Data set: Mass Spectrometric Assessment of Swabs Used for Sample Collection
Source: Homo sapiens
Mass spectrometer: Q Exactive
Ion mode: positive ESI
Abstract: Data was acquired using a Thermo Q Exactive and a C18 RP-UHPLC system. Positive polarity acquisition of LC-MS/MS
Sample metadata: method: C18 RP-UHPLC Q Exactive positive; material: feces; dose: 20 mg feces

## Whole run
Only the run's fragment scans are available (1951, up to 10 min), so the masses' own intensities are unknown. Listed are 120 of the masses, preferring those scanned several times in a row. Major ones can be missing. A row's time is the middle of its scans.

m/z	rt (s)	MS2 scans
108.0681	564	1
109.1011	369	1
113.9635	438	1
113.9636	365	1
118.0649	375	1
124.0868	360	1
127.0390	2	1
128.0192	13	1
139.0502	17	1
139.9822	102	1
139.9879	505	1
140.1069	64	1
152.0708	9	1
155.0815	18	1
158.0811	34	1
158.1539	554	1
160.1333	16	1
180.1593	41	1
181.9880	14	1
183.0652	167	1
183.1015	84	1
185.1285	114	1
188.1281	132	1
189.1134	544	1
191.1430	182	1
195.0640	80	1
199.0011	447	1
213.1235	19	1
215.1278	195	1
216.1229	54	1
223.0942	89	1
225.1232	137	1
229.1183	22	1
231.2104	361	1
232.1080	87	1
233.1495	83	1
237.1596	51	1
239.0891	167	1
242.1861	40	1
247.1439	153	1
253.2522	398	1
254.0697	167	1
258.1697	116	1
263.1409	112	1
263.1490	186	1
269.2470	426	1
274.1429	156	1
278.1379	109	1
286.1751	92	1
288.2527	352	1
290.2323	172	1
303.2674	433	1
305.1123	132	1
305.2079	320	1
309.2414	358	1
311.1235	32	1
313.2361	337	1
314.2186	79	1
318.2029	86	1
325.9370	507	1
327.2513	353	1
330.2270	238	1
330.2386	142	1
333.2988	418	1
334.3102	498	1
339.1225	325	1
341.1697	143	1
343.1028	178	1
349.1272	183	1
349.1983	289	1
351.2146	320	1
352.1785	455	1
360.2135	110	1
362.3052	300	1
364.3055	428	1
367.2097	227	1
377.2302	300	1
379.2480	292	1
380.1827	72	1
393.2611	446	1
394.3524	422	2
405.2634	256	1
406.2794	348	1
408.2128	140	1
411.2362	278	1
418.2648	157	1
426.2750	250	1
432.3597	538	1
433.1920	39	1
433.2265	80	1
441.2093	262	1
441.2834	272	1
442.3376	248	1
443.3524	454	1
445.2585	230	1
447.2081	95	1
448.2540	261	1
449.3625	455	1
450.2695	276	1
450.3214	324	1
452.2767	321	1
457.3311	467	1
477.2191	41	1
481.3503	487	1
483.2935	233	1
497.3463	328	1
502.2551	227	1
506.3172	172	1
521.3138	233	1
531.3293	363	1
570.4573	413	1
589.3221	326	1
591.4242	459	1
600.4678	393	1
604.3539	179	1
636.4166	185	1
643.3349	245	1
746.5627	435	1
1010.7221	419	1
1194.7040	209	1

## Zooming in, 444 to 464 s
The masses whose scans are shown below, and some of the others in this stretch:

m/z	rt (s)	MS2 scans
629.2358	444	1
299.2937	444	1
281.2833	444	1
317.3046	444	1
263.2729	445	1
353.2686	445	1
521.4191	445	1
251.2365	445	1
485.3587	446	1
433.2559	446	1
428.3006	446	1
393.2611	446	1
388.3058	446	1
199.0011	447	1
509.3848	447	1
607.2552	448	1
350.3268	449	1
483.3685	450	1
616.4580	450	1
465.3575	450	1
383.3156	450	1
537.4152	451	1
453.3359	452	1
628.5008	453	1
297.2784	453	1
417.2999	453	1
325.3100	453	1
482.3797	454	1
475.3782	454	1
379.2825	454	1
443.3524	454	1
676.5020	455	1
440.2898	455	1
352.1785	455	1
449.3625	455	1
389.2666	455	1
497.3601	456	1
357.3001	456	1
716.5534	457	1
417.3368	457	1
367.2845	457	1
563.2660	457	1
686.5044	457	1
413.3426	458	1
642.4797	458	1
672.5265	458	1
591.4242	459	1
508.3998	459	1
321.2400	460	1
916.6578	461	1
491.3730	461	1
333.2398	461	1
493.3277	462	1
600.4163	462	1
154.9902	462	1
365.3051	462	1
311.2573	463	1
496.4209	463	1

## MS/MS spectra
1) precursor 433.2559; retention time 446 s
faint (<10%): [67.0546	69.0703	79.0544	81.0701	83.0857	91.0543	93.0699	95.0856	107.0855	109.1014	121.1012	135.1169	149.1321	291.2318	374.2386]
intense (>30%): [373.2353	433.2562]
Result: Likely formula C23H38O6 ([M+Na]+, ion C23H38NaO6+).
Assigned peaks:
- 67.0546 C5H7+
- 79.0544 C6H7+
- 81.0701 C6H9+
- 91.0543 C7H7+
- 93.0699 C7H9+
- 95.0856 C7H11+
- 107.0855 C8H11+
- 109.1014 C8H13+
- 121.1012 C9H13+
- 135.1169 C10H15+
- 149.1321 C11H17+
- 373.2353 C21H34NaO4+ (loss of C2H4O2)
- 433.2562 precursor

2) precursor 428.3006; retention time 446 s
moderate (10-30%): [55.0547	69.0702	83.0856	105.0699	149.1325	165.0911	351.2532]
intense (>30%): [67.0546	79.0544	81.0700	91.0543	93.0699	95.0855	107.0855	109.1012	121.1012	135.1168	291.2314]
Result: Comes out with scan 1, and the two masses fit one molecule, C23H38O6, as [M+Na]+ there and [M+NH4]+ here. That would make the ion C23H42NO6+.
Assigned peaks:
- 55.0547 C4H7+
- 67.0546 C5H7+
- 69.0702 C5H9+
- 79.0544 C6H7+
- 81.0700 C6H9+
- 83.0856 C6H11+
- 91.0543 C7H7+
- 93.0699 C7H9+
- 95.0855 C7H11+
- 105.0699 C8H9+
- 107.0855 C8H11+
- 109.1012 C8H13+
- 121.1012 C9H13+
- 135.1168 C10H15+
- 149.1325 C11H17+
- 165.0911 C10H13O2+
- 291.2314 C19H31O2+
- 351.2532 C21H35O4+ (loss of C2H7NO2)

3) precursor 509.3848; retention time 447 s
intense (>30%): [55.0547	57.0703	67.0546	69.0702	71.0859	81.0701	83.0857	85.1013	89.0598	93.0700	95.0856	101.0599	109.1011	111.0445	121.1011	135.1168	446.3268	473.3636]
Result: Likely formula C30H52O6 ([M+H]+, ion C30H53O6+).
Assigned peaks:
- 55.0547 C4H7+
- 57.0703 C4H9+
- 67.0546 C5H7+
- 69.0702 C5H9+
- 71.0859 C5H11+
- 81.0701 C6H9+
- 83.0857 C6H11+
- 85.1013 C6H13+
- 93.0700 C7H9+
- 95.0856 C7H11+
- 101.0599 C5H9O2+
- 109.1011 C8H13+
- 111.0445 C6H7O2+
- 121.1011 C9H13+
- 135.1168 C10H15+
- 473.3636 C30H49O4+ (loss of 2 H2O)

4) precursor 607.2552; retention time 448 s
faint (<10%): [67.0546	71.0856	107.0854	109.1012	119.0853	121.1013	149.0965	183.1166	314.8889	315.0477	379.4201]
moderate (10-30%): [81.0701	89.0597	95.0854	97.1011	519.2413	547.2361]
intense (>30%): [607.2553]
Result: Neutral losses: C2H4O2 to 547.2361. Fragments with one fitting formula: 149.0965 C10H13O+, 121.1013 C9H13+, 119.0853 C9H11+, 109.1012 C8H13+, 107.0854 C8H11+, 97.1011 C7H13+, 95.0854 C7H11+, 89.0597 C4H9O2+, 81.0701 C6H9+, 71.0856 C5H11+, 67.0546 C5H7+. Often a marker: 89.0597 (polyethylene glycol unit); isomers are possible. Formula candidates: C22H43N2O17+ 0.11.

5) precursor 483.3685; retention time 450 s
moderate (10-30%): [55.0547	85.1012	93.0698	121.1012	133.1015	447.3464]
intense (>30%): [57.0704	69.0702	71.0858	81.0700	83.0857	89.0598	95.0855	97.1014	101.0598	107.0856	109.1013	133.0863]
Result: Tentative composition C28H51O6+. Another ion of the same compound would help confirm this.
Assigned peaks:
- 55.0547 C4H7+
- 57.0704 C4H9+
- 69.0702 C5H9+
- 71.0858 C5H11+
- 81.0700 C6H9+
- 83.0857 C6H11+
- 85.1012 C6H13+
- 93.0698 C7H9+
- 95.0855 C7H11+
- 97.1014 C7H13+
- 101.0598 C5H9O2+
- 107.0856 C8H11+
- 109.1013 C8H13+
- 121.1012 C9H13+
- 133.1015 C10H13+
- 447.3464 C28H47O4+ (loss of 2 H2O)

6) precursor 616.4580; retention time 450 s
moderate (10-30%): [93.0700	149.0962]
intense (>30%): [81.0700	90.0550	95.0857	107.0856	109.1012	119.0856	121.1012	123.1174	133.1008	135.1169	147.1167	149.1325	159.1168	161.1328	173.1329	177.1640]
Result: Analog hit: a known compound | C=C(C)C1CCC2(C(=O)OCC(N)(CO)CO)CCC3(C)C(CCC4C5(C)CCC(OC(C)=O)C(C)(C)C5CCC43C)C12 | [M+H]+ | delta +14.0157 | +CH2. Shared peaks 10, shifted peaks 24. Ion C37H62NO6+, neutral C37H61NO6. Most simply one more CH2 (methylated form or homolog), position undetermined. Treat the relationship as a lead only.
Assigned peaks:
- 81.0700 C6H9+
- 93.0700 C7H9+
- 95.0857 C7H11+
- 107.0856 C8H11+
- 109.1012 C8H13+
- 119.0856 C9H11+
- 121.1012 C9H13+
- 123.1174 C9H15+
- 133.1008 C10H13+
- 135.1169 C10H15+
- 147.1167 C11H15+
- 149.1325 C11H17+
- 159.1168 C12H15+
- 161.1328 C12H17+
- 173.1329 C13H17+
- 177.1640 C13H21+

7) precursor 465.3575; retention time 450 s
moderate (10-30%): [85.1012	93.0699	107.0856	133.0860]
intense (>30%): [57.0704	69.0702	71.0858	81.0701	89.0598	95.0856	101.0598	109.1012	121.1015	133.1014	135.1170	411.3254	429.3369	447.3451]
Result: Ion formula C28H49O5+; adduct and structure open.
Assigned peaks:
- 57.0704 C4H9+
- 69.0702 C5H9+
- 71.0858 C5H11+
- 81.0701 C6H9+
- 85.1012 C6H13+
- 93.0699 C7H9+
- 95.0856 C7H11+
- 101.0598 C5H9O2+
- 107.0856 C8H11+
- 109.1012 C8H13+
- 121.1015 C9H13+
- 133.1014 C10H13+
- 135.1170 C10H15+
- 411.3254 C28H43O2+ (loss of 3 H2O)
- 429.3369 C28H45O3+ (loss of 2 H2O)
- 447.3451 C28H47O4+ (loss of H2O)

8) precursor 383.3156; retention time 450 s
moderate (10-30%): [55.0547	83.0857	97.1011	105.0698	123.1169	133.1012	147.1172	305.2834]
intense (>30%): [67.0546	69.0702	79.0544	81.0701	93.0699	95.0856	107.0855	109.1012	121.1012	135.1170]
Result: Ion formula C23H43O4+; adduct and structure open.
Chance of each structure for C23H42O4 [M+H]+:
- [(E,2S)-2-hydroxy-4-oxohenicos-12-enyl] acetate, CCCCCCCCC=CCCCCCCCC(=O)CC(O)COC(C)=O (0.10)
- other (0.90)
Assigned peaks:
- 55.0547 C4H7+
- 67.0546 C5H7+
- 69.0702 C5H9+
- 79.0544 C6H7+
- 81.0701 C6H9+
- 83.0857 C6H11+
- 93.0699 C7H9+
- 95.0856 C7H11+
- 97.1011 C7H13+
- 105.0698 C8H9+
- 107.0855 C8H11+
- 109.1012 C8H13+
- 121.1012 C9H13+
- 123.1169 C9H15+
- 133.1012 C10H13+
- 135.1170 C10H15+
- 147.1172 C11H15+
- 305.2834 C21H37O+ (loss of C2H6O3)

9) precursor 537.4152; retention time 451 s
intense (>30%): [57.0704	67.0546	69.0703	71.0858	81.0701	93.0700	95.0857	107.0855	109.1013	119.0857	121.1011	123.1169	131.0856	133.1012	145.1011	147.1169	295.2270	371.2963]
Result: Ion C32H57O6+; neutral C32H56O6, RDBE 5; structure open.
Assigned peaks:
- 57.0704 C4H9+
- 67.0546 C5H7+
- 69.0703 C5H9+
- 71.0858 C5H11+
- 81.0701 C6H9+
- 93.0700 C7H9+
- 95.0857 C7H11+
- 107.0855 C8H11+
- 109.1013 C8H13+
- 119.0857 C9H11+
- 121.1011 C9H13+
- 123.1169 C9H15+
- 131.0856 C10H11+
- 133.1012 C10H13+
- 145.1011 C11H13+
- 147.1169 C11H15+
- 295.2270 C18H31O3+

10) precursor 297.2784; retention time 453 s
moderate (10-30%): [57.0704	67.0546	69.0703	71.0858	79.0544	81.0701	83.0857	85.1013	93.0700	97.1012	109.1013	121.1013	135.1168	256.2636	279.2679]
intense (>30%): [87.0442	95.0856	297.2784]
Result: Likely formula C19H36O2 ([M+H]+, ion C19H37O2+).
Assigned peaks:
- 57.0704 C4H9+
- 67.0546 C5H7+
- 69.0703 C5H9+
- 71.0858 C5H11+
- 79.0544 C6H7+
- 81.0701 C6H9+
- 83.0857 C6H11+
- 85.1013 C6H13+
- 87.0442 C4H7O2+
- 93.0700 C7H9+
- 95.0856 C7H11+
- 97.1012 C7H13+
- 109.1013 C8H13+
- 121.1013 C9H13+
- 135.1168 C10H15+
- 279.2679 C19H35O+ (loss of H2O)
- 297.2784 precursor

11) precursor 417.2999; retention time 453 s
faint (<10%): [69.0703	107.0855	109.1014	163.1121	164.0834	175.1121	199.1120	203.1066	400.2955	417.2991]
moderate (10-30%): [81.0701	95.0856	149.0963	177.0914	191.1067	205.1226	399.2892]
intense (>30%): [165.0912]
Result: Ion formula C26H41O4+; adduct and structure open. Class: Prenol lipids.
Assigned peaks:
- 69.0703 C5H9+
- 81.0701 C6H9+
- 95.0856 C7H11+
- 107.0855 C8H11+
- 109.1014 C8H13+
- 149.0963 C10H13O+
- 163.1121 C11H15O+
- 165.0912 C10H13O2+
- 175.1121 C12H15O+
- 177.0914 C11H13O2+
- 191.1067 C12H15O2+
- 199.1120 C14H15O+
- 203.1066 C13H15O2+
- 205.1226 C13H17O2+
- 399.2892 C26H39O3+ (loss of H2O)
- 417.2991 precursor

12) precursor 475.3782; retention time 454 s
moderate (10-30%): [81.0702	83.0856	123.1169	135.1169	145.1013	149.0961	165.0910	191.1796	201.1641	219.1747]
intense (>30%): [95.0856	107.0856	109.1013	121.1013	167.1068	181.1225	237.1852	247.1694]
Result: Ion formula C30H51O4+; adduct and structure open.
Assigned peaks:
- 81.0702 C6H9+
- 83.0856 C6H11+
- 95.0856 C7H11+
- 107.0856 C8H11+
- 109.1013 C8H13+
- 121.1013 C9H13+
- 123.1169 C9H15+
- 135.1169 C10H15+
- 145.1013 C11H13+
- 149.0961 C10H13O+
- 165.0910 C10H13O2+
- 167.1068 C10H15O2+
- 181.1225 C11H17O2+
- 191.1796 C14H23+
- 201.1641 C15H21+
- 219.1747 C15H23O+
- 237.1852 C15H25O2+
- 247.1694 C16H23O2+

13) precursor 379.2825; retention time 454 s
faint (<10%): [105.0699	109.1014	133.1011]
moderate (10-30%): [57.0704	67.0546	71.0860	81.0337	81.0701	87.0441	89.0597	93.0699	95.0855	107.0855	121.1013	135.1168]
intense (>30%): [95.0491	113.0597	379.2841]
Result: Likely the lipid MG 18:1 (C21H40O4, [M+Na]+). Another ion of the same compound would help confirm this.
Assigned peaks:
- 57.0704 C4H9+
- 67.0546 C5H7+
- 71.0860 C5H11+
- 81.0337 C5H5O+
- 81.0701 C6H9+
- 87.0441 C4H7O2+
- 93.0699 C7H9+
- 95.0491 C6H7O+
- 95.0855 C7H11+
- 105.0699 C8H9+
- 107.0855 C8H11+
- 109.1014 C8H13+
- 113.0597 C6H9O2+
- 121.1013 C9H13+
- 133.1011 C10H13+
- 135.1168 C10H15+
- 379.2841 precursor

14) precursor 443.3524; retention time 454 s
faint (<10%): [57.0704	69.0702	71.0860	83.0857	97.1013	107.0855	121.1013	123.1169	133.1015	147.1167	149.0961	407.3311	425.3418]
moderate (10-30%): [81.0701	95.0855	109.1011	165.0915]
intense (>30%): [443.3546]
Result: Level 3: related to the [M+H]+ ion of Ergosterol peroxide, CC(C)C(C)C=CC(C)C1CCC2C1(C)CCC1C23C=CC2(CC(O)CCC12C)OO3, with +CH2 (+14.0157 Da). (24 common, 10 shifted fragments) So [M+H]+ of C29H46O3. The link is tentative.
Assigned peaks:
- 57.0704 C4H9+
- 69.0702 C5H9+
- 71.0860 C5H11+
- 81.0701 C6H9+
- 83.0857 C6H11+
- 95.0855 C7H11+
- 97.1013 C7H13+
- 107.0855 C8H11+
- 109.1011 C8H13+
- 121.1013 C9H13+
- 123.1169 C9H15+
- 133.1015 C10H13+
- 147.1167 C11H15+
- 149.0961 C10H13O+
- 407.3311 C29H43O+ (loss of 2 H2O)
- 425.3418 C29H45O2+ (loss of H2O)
- 443.3546 precursor

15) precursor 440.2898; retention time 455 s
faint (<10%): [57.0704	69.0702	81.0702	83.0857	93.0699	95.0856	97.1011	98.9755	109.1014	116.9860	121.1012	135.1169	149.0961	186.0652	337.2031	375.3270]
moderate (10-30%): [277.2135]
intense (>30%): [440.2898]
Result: Fragments with one fitting formula: 135.1169 C10H15+, 121.1012 C9H13+, 109.1014 C8H13+, 97.1011 C7H13+, 95.0856 C7H11+, 93.0699 C7H9+, 83.0857 C6H11+, 81.0702 C6H9+, 69.0702 C5H9+, 57.0704 C4H9+. Formula candidates: C26H38N3O3+ 0.19.

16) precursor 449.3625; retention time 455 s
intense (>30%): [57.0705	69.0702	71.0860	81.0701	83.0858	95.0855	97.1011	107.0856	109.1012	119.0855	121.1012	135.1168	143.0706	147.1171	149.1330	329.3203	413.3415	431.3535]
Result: Ion formula C28H49O4+; adduct and structure open.
Assigned peaks:
- 57.0705 C4H9+
- 69.0702 C5H9+
- 71.0860 C5H11+
- 81.0701 C6H9+
- 83.0858 C6H11+
- 95.0855 C7H11+
- 97.1011 C7H13+
- 107.0856 C8H11+
- 109.1012 C8H13+
- 119.0855 C9H11+
- 121.1012 C9H13+
- 135.1168 C10H15+
- 143.0706 C7H11O3+
- 147.1171 C11H15+
- 149.1330 C11H17+
- 329.3203 C24H41+
- 413.3415 C28H45O2+ (loss of 2 H2O)
- 431.3535 C28H47O3+ (loss of H2O)

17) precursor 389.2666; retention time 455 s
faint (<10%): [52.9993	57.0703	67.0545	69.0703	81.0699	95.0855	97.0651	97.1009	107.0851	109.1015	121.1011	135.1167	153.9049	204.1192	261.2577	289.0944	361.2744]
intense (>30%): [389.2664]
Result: Likely formula C22H38O4 ([M+Na]+, ion C22H38NaO4+). Another ion of the same compound would help confirm this.
Assigned peaks:
- 52.9993 CH2NaO+
- 57.0703 C4H9+
- 67.0545 C5H7+
- 69.0703 C5H9+
- 81.0699 C6H9+
- 95.0855 C7H11+
- 97.0651 C6H9O+
- 97.1009 C7H13+
- 107.0851 C8H11+
- 109.1015 C8H13+
- 121.1011 C9H13+
- 135.1167 C10H15+
- 261.2577 C19H33+
- 389.2664 precursor

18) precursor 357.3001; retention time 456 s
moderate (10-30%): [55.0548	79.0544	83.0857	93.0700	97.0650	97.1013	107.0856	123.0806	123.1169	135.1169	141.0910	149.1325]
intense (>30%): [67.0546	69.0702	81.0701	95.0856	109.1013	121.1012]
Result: Elutes with scan 13, and together they fit one molecule, C21H40O4, as [M+Na]+ there and [M+H]+ here. [M+H]+ of MG 18:1, C21H40O4.
Assigned peaks:
- 55.0548 C4H7+
- 67.0546 C5H7+
- 69.0702 C5H9+
- 79.0544 C6H7+
- 81.0701 C6H9+
- 83.0857 C6H11+
- 93.0700 C7H9+
- 95.0856 C7H11+
- 97.0650 C6H9O+
- 97.1013 C7H13+
- 107.0856 C8H11+
- 109.1013 C8H13+
- 121.1012 C9H13+
- 123.0806 C8H11O+
- 123.1169 C9H15+
- 135.1169 C10H15+
- 141.0910 C8H13O2+
- 149.1325 C11H17+

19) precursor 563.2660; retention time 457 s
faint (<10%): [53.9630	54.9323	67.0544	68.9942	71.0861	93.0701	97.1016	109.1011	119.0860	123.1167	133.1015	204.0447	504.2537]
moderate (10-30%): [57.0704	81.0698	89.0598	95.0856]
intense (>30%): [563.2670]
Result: Fragments with one fitting formula: 133.1015 C10H13+, 123.1167 C9H15+, 119.0860 C9H11+, 109.1011 C8H13+, 97.1016 C7H13+, 95.0856 C7H11+, 93.0701 C7H9+, 89.0598 C4H9O2+, 81.0698 C6H9+, 71.0861 C5H11+, 67.0544 C5H7+, 57.0704 C4H9+. Often a marker: 89.0598 (polyethylene glycol unit); isomers are possible.

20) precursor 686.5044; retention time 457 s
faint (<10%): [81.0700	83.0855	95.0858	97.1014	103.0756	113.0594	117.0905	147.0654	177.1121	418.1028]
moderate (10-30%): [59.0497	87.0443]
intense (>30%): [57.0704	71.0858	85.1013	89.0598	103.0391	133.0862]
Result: Tentatively CCCCCCCCCCCCCCOCCOCCOCCOCCOCCOCCOCCOCCOCCOCC(=O)O or a related isomer (C34H68O12, [M+NH4]+). Class: Carboxylic acids and derivatives.
Assigned peaks:
- 57.0704 C4H9+
- 59.0497 C3H7O+
- 71.0858 C5H11+
- 81.0700 C6H9+
- 83.0855 C6H11+
- 85.1013 C6H13+
- 87.0443 C4H7O2+
- 89.0598 C4H9O2+
- 95.0858 C7H11+
- 97.1014 C7H13+
- 103.0391 C4H7O3+
- 103.0756 C5H11O2+
- 113.0594 C6H9O2+
- 117.0905 C6H13O2+
- 133.0862 C6H13O3+
- 147.0654 C6H11O4+
- 177.1121 C8H17O4+

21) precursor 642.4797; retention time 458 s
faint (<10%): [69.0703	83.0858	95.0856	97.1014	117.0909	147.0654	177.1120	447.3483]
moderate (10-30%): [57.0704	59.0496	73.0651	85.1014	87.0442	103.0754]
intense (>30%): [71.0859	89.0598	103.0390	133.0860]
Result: Tentatively CCCCCCCCCCCCCCOCCOCCOCCOCCOCCOCCOCCOCCOCC(=O)O or a related isomer (C32H64O11, [M+NH4]+). Class: Carboxylic acids and derivatives.
Assigned peaks:
- 57.0704 C4H9+
- 59.0496 C3H7O+
- 69.0703 C5H9+
- 71.0859 C5H11+
- 73.0651 C4H9O+
- 83.0858 C6H11+
- 85.1014 C6H13+
- 87.0442 C4H7O2+
- 89.0598 C4H9O2+
- 95.0856 C7H11+
- 97.1014 C7H13+
- 103.0390 C4H7O3+
- 103.0754 C5H11O2+
- 117.0909 C6H13O2+
- 133.0860 C6H13O3+
- 147.0654 C6H11O4+
- 177.1120 C8H17O4+

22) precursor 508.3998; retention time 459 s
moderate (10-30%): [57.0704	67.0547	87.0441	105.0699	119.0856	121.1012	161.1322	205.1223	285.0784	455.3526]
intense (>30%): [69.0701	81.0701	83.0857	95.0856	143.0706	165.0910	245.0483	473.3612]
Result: Tentative composition C30H54NO5+.
Assigned peaks:
- 57.0704 C4H9+
- 67.0547 C5H7+
- 69.0701 C5H9+
- 81.0701 C6H9+
- 83.0857 C6H11+
- 87.0441 C4H7O2+
- 95.0856 C7H11+
- 105.0699 C8H9+
- 119.0856 C9H11+
- 121.1012 C9H13+
- 143.0706 C7H11O3+
- 161.1322 C12H17+
- 165.0910 C10H13O2+
- 205.1223 C13H17O2+
- 455.3526 C30H47O3+ (loss of 2 H2O + NH3)
- 473.3612 C30H49O4+ (loss of H2O + NH3)

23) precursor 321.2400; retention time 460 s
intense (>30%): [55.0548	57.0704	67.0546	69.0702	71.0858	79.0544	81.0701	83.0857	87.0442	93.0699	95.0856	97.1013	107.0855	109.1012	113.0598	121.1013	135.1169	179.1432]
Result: Tentative composition C18H34NaO3+.
Assigned peaks:
- 55.0548 C4H7+
- 57.0704 C4H9+
- 67.0546 C5H7+
- 69.0702 C5H9+
- 71.0858 C5H11+
- 79.0544 C6H7+
- 81.0701 C6H9+
- 83.0857 C6H11+
- 87.0442 C4H7O2+
- 93.0699 C7H9+
- 95.0856 C7H11+
- 97.1013 C7H13+
- 107.0855 C8H11+
- 109.1012 C8H13+
- 113.0598 C6H9O2+
- 121.1013 C9H13+
- 135.1169 C10H15+
- 179.1432 C12H19O+

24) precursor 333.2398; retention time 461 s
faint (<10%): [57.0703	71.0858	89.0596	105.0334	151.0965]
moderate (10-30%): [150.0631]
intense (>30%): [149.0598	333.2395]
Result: Ion formula C19H34NaO3+; adduct and structure open. Another ion of the same compound would help confirm this.

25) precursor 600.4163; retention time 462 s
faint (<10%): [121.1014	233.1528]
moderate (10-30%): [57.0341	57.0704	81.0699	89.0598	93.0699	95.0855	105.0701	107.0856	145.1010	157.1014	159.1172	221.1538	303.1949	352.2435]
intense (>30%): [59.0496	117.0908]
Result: Fragments with one fitting formula: 159.1172 C12H15+, 157.1014 C12H13+, 145.1010 C11H13+, 121.1014 C9H13+, 107.0856 C8H11+, 105.0701 C8H9+, 95.0855 C7H11+, 93.0699 C7H9+, 89.0598 C4H9O2+, 81.0699 C6H9+, 59.0496 C3H7O+, 57.0704 C4H9+, 57.0341 C3H5O+. Often a marker: 89.0598 (polyethylene glycol unit); isomers are possible.

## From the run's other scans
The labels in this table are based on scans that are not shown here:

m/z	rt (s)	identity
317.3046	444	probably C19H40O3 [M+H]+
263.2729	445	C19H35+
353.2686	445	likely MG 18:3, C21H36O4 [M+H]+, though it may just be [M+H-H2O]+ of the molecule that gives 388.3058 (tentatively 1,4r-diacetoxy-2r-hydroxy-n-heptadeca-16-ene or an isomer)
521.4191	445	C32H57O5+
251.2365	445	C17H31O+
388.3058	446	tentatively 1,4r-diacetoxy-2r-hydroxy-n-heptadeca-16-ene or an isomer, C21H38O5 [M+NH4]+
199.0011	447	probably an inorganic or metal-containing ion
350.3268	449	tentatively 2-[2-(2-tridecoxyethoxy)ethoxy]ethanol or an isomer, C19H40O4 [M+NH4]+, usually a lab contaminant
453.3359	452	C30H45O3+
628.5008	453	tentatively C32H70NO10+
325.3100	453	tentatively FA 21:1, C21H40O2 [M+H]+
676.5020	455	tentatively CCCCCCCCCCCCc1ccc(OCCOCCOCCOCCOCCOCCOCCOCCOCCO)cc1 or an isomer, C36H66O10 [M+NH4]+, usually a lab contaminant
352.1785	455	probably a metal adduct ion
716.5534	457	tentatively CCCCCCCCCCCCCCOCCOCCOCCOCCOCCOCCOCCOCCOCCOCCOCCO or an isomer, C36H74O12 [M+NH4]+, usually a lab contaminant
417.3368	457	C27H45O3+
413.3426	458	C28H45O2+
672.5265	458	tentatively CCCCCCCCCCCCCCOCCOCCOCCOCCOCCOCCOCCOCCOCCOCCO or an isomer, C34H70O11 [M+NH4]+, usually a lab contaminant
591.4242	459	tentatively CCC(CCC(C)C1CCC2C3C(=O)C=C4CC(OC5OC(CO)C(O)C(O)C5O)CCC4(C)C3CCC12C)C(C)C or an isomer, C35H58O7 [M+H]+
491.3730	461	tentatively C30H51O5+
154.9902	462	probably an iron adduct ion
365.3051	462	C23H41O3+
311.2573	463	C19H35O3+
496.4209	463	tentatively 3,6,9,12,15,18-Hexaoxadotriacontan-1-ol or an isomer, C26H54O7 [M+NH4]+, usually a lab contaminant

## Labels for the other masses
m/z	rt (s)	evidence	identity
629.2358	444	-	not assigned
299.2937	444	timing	probably [M+H-H2O]+ of the molecule that gives 317.3046 (C19H40O3)
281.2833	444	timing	probably [M+H-2H2O]+ of the molecule that gives 317.3046 (C19H40O3)
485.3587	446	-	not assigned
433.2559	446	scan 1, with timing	probably [M+Na]+ of the molecule that gives 428.3006 (C23H38O6)
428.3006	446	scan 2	probably C23H38O6 [M+NH4]+
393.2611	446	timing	probably [M+Na]+ of the molecule that gives 388.3058 (tentatively 1,4r-diacetoxy-2r-hydroxy-n-heptadeca-16-ene or an isomer)
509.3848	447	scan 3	probably C30H52O6 [M+H]+
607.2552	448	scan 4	not assigned
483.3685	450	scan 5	tentatively C28H51O6+
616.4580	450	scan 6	probably C37H61NO6 [M+H]+
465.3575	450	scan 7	C28H49O5+
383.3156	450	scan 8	C23H43O4+
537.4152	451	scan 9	C32H57O6+
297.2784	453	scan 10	probably C19H36O2 [M+H]+
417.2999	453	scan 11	C26H41O4+
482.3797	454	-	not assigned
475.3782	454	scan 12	C30H51O4+
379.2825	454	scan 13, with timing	probably [M+Na]+ of the molecule that gives 357.3001 (MG 18:1)
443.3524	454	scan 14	probably C29H46O3 [M+H]+
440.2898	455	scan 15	not assigned
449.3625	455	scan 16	C28H49O4+
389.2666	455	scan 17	probably C22H38O4 [M+Na]+
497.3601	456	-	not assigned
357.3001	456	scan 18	MG 18:1, C21H40O4 [M+H]+
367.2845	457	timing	probably [M+H]+ of the molecule that gives 389.2666 (C22H38O4)
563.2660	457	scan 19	not assigned
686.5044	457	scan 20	tentatively CCCCCCCCCCCCCCOCCOCCOCCOCCOCCOCCOCCOCCOCCOCC(=O)O or an isomer, C34H68O12 [M+NH4]+, usually a lab contaminant
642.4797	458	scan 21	tentatively CCCCCCCCCCCCCCOCCOCCOCCOCCOCCOCCOCCOCCOCC(=O)O or an isomer, C32H64O11 [M+NH4]+, usually a lab contaminant
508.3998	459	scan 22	tentatively C30H54NO5+
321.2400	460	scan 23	tentatively C18H34NaO3+
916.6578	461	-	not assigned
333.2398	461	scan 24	probably C19H34NaO3+
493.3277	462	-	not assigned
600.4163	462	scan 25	not assigned

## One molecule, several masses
- At 444 s, 3 masses probably come from one molecule, C19H40O3: 317.3046 [M+H]+, 299.2937 [M+H-H2O]+ and 281.2833 [M+H-2H2O]+.
- At 446 s, 2 masses probably come from one molecule, C23H38O6: 428.3006 [M+NH4]+ and 433.2559 [M+Na]+.
- At 446 s, 2 masses probably come from one molecule, tentatively 1,4r-diacetoxy-2r-hydroxy-n-heptadeca-16-ene or an isomer (C21H38O5): 388.3058 [M+NH4]+ and 393.2611 [M+Na]+.
- At 455 s, 2 masses probably come from one molecule, C22H38O4: 389.2666 [M+Na]+ and 367.2845 [M+H]+.
- At 456 s, 2 masses probably come from one molecule, MG 18:1 (C21H40O4): 357.3001 [M+H]+ and 379.2825 [M+Na]+.